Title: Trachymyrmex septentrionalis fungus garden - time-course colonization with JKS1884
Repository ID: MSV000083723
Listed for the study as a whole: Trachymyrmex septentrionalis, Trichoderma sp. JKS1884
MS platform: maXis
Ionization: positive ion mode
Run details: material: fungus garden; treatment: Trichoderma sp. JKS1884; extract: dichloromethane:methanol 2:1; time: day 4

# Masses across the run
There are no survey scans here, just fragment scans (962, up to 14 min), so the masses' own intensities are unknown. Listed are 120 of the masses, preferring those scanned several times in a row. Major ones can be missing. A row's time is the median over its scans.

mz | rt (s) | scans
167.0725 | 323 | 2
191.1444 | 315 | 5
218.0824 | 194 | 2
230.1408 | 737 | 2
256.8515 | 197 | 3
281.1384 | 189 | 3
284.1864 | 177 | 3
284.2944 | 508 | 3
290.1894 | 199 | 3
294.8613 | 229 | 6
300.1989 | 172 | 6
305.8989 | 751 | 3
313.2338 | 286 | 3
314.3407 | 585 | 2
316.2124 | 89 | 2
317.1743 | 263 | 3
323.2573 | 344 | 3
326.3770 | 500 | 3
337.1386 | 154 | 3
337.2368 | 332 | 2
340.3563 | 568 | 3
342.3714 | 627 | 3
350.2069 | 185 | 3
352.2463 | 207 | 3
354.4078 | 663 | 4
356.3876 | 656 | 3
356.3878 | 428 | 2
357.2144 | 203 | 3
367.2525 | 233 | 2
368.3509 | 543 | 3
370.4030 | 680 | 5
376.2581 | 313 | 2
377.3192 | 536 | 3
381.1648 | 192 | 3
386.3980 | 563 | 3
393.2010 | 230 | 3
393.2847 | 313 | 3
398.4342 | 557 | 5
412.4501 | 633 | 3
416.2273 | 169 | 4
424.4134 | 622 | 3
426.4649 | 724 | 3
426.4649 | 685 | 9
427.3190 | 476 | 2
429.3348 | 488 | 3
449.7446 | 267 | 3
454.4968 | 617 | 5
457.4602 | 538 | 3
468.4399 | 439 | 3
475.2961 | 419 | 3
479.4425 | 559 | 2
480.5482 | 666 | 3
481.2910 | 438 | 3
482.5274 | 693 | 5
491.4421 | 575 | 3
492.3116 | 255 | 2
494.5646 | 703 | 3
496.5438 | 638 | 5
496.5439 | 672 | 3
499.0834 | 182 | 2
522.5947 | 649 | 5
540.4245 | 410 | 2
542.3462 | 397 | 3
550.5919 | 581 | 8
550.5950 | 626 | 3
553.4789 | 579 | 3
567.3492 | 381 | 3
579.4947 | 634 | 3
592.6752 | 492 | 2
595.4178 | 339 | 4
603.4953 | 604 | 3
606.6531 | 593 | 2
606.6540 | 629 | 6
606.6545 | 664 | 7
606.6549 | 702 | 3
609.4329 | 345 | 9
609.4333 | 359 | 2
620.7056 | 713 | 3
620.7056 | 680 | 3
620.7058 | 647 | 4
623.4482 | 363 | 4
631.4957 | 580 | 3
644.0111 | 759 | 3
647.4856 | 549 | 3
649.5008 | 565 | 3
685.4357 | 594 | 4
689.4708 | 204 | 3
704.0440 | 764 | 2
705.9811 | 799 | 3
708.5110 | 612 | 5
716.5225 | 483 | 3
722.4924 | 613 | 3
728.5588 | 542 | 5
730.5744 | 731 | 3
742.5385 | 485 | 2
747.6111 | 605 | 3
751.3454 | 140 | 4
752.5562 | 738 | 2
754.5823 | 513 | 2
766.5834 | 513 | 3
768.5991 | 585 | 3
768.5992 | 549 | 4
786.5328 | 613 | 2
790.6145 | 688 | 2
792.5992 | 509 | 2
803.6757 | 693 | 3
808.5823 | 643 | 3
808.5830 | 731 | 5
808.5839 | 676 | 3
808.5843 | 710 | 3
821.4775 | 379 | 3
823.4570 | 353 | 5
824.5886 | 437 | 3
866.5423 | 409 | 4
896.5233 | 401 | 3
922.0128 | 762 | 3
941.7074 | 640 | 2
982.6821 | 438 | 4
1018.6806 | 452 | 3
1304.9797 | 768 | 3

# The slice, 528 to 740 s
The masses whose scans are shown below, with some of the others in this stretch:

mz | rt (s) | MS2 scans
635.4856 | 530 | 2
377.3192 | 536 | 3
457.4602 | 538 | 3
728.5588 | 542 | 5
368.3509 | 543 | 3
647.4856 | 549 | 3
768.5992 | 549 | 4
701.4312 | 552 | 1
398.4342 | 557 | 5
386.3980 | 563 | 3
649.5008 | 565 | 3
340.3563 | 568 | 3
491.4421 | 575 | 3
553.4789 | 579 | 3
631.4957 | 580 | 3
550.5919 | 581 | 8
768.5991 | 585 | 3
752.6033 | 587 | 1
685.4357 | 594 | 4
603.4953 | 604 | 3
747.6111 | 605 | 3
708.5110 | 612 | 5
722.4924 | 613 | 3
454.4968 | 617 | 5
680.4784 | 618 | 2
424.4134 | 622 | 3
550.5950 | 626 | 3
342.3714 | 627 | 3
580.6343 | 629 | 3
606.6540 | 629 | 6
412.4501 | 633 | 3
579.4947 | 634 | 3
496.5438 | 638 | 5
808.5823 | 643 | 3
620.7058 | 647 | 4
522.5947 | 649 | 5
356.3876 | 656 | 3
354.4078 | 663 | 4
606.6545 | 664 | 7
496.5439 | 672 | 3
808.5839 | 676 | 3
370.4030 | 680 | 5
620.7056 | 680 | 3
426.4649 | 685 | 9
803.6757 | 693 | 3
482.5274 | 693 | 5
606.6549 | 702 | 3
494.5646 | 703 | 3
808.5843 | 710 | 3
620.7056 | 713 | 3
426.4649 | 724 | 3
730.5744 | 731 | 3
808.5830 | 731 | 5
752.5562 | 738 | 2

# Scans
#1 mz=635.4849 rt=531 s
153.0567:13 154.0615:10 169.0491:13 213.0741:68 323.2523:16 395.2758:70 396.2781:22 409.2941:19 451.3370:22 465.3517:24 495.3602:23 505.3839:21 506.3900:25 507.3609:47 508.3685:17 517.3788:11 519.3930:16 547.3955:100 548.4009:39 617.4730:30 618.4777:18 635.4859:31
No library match. Formula: undetermined. By mass alone: 154.0615 C6H8N3O2+.

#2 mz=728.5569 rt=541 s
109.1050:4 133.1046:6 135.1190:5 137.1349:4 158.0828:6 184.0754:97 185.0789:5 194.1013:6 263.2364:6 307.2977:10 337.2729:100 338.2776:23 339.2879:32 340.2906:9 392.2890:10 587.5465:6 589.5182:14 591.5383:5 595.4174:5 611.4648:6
Ion formula C41H79NO7P+; adduct and structure open. A better scan would help confirm this.

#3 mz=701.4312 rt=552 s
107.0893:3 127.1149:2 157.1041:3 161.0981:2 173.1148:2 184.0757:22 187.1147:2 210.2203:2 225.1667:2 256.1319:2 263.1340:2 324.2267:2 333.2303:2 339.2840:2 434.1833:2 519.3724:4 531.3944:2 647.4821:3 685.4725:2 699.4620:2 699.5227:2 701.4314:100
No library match. Formula: undetermined.

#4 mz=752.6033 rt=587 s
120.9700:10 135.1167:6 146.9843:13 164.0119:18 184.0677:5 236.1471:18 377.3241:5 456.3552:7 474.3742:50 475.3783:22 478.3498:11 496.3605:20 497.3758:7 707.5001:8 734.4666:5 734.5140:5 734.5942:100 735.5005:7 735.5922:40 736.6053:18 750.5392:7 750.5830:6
Assigned ions: 734.5942 C44H80NO7+, 377.3241 C28H41+, 135.1167 C10H15+. Best ion formula, uncertain: C44H82NO8+.

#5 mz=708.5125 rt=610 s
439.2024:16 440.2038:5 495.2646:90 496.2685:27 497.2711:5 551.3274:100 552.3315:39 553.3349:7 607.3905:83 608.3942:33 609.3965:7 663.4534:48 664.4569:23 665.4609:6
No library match. Candidate ion formulas, none certain: C37H75NO9P+ 0.16.

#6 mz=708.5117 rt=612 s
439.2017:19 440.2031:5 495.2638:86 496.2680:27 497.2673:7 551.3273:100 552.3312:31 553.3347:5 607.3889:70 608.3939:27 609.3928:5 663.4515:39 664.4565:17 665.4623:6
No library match. Candidate ion formulas, none certain: C37H75NO9P+ 0.12.

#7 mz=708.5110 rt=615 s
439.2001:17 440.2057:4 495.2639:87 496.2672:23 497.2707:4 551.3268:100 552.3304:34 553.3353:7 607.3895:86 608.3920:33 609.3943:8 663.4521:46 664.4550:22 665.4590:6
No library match. Candidate ion formulas, none certain: C37H75NO9P+ 0.13.

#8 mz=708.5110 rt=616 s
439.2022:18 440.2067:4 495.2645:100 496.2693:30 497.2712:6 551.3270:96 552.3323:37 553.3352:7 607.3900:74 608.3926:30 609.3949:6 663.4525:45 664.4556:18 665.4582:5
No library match. Candidate ion formulas, none certain: C37H75NO9P+ 0.13.

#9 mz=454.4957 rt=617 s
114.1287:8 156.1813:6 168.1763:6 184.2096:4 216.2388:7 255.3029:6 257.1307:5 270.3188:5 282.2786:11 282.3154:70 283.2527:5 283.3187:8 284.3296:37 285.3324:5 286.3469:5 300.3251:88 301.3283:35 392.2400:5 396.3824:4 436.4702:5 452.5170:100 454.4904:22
Best ion formula, uncertain: C30H64NO+. A better scan would help confirm this.

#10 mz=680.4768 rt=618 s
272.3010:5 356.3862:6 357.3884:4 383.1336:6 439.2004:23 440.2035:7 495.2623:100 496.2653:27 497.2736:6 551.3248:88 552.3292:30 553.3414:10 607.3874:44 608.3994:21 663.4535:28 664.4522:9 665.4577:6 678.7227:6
Fragment formulas: 664.4522 C41H63NO4P+, 663.4535 C42H64O4P+. Best ion formula, uncertain: C42H67NO4P+.

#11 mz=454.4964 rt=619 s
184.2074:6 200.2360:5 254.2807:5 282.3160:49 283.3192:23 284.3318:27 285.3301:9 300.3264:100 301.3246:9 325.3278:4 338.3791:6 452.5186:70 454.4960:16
Best ion formula, uncertain: C30H64NO+. A better scan would help confirm this.

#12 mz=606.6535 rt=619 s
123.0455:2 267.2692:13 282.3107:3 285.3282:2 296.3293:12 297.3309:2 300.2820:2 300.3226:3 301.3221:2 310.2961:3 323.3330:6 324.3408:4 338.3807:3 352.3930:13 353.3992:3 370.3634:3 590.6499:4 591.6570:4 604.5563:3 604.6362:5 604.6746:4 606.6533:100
Reads as siloxane background ion. A better scan would help confirm this.

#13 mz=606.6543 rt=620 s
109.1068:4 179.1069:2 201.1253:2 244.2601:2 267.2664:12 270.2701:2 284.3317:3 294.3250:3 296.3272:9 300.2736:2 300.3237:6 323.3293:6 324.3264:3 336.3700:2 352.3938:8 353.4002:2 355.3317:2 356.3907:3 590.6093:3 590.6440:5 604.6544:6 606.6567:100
Reads as siloxane background ion. A better scan would help confirm this.

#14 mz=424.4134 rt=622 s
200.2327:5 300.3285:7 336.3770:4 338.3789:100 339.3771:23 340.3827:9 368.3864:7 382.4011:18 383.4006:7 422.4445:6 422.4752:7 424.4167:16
Best ion formula, uncertain: C27H54NO2+. A better scan would help confirm this.

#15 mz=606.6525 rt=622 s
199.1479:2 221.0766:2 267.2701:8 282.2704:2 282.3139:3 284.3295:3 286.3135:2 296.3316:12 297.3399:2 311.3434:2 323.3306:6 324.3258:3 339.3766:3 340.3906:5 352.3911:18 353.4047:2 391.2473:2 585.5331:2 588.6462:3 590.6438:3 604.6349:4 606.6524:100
Reads as siloxane background ion. A better scan would help confirm this.

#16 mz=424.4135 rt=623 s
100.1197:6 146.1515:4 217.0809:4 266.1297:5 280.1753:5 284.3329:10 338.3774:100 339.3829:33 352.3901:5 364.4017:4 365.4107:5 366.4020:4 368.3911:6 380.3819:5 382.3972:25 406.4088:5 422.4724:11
Best ion formula, uncertain: C27H54NO2+. A better scan would help confirm this.

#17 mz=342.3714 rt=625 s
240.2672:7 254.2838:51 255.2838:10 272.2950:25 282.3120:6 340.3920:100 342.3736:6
Best ion formula, uncertain: C22H48NO+. This spectrum alone may not be enough to confirm it. Much of the strong signal is not assigned to this ion.

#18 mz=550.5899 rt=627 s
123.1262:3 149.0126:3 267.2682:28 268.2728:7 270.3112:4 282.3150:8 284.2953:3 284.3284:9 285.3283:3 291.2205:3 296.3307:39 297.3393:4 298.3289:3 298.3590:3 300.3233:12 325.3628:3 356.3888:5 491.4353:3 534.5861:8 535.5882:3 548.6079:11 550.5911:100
Best ion formula, uncertain: C37H76NO+. A better scan would help confirm this.

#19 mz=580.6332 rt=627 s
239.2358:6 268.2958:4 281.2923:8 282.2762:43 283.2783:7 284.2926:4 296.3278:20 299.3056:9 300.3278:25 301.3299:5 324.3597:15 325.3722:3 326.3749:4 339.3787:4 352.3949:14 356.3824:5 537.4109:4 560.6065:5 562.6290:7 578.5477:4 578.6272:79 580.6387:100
Best ion formula, uncertain: C39H82NO+. A better scan would help confirm this.

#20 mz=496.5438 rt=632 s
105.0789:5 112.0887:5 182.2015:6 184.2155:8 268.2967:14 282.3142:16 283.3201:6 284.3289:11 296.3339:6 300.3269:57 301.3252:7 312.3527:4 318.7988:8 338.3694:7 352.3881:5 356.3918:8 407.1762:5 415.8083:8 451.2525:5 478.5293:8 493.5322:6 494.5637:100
Ion formula C33H70NO+; adduct and structure open. A better scan would help confirm this.

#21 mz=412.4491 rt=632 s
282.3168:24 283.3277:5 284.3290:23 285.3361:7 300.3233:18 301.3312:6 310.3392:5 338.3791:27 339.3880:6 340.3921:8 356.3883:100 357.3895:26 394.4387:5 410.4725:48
Best ion formula, uncertain: C27H58NO+. A better scan would help confirm this.

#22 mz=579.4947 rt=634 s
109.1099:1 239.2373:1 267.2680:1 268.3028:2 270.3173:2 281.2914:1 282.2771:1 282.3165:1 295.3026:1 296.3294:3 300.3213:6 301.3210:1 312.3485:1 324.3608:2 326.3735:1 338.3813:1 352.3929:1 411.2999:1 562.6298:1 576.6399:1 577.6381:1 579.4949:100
Ion formula C34H68NaO5+; adduct and structure open. This ion alone may not settle the call.

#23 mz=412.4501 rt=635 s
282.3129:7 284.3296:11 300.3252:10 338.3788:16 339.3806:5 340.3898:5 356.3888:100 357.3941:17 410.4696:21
Best ion formula, uncertain: C27H58NO+. A better scan would help confirm this.

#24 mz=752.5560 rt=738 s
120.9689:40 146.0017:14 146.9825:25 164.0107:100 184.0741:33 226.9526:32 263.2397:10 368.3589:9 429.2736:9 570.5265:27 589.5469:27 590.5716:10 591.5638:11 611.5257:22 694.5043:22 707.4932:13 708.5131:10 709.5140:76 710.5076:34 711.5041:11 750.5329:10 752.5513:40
Best ion formula, uncertain: C41H80NNaO7P+.

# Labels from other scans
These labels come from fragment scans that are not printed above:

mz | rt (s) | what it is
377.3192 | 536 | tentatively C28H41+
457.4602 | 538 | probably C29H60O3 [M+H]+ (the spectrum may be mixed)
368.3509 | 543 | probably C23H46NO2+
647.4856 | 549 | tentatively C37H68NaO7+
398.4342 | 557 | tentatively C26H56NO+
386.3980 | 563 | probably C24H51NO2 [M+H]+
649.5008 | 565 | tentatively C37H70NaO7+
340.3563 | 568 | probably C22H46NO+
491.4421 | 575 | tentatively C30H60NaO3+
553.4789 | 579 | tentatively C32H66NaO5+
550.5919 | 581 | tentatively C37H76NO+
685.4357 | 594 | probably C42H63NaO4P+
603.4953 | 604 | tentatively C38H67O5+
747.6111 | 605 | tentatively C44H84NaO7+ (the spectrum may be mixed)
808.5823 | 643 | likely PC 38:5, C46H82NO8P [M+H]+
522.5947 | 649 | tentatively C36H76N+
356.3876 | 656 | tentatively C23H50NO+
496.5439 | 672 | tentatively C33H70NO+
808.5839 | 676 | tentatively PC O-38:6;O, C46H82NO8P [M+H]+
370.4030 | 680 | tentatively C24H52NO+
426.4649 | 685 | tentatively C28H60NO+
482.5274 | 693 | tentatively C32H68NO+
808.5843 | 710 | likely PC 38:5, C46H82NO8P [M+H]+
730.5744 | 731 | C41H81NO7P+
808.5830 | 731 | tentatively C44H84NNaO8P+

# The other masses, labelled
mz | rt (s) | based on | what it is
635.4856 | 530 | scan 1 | no label
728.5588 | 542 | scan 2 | probably C41H79NO7P+
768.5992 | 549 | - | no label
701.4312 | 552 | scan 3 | no label
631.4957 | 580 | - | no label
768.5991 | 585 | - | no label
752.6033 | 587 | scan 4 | tentatively C44H82NO8+
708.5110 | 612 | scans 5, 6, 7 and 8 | no label
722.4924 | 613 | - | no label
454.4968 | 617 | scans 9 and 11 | tentatively C30H64NO+
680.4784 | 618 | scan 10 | tentatively C42H67NO4P+
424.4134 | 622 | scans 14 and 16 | tentatively C27H54NO2+
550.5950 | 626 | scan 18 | tentatively C37H76NO+
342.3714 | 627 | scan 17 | tentatively C22H48NO+ (the spectrum may be mixed)
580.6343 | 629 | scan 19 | tentatively C39H82NO+
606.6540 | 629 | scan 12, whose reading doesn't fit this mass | no label
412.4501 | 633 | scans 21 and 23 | tentatively C27H58NO+
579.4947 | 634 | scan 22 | probably C34H68NaO5+
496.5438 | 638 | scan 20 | probably C33H70NO+
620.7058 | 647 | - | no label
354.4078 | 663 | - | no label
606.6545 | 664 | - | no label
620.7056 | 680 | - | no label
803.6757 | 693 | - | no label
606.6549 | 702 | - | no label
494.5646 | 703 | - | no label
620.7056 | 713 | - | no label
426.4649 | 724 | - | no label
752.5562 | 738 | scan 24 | tentatively C41H80NNaO7P+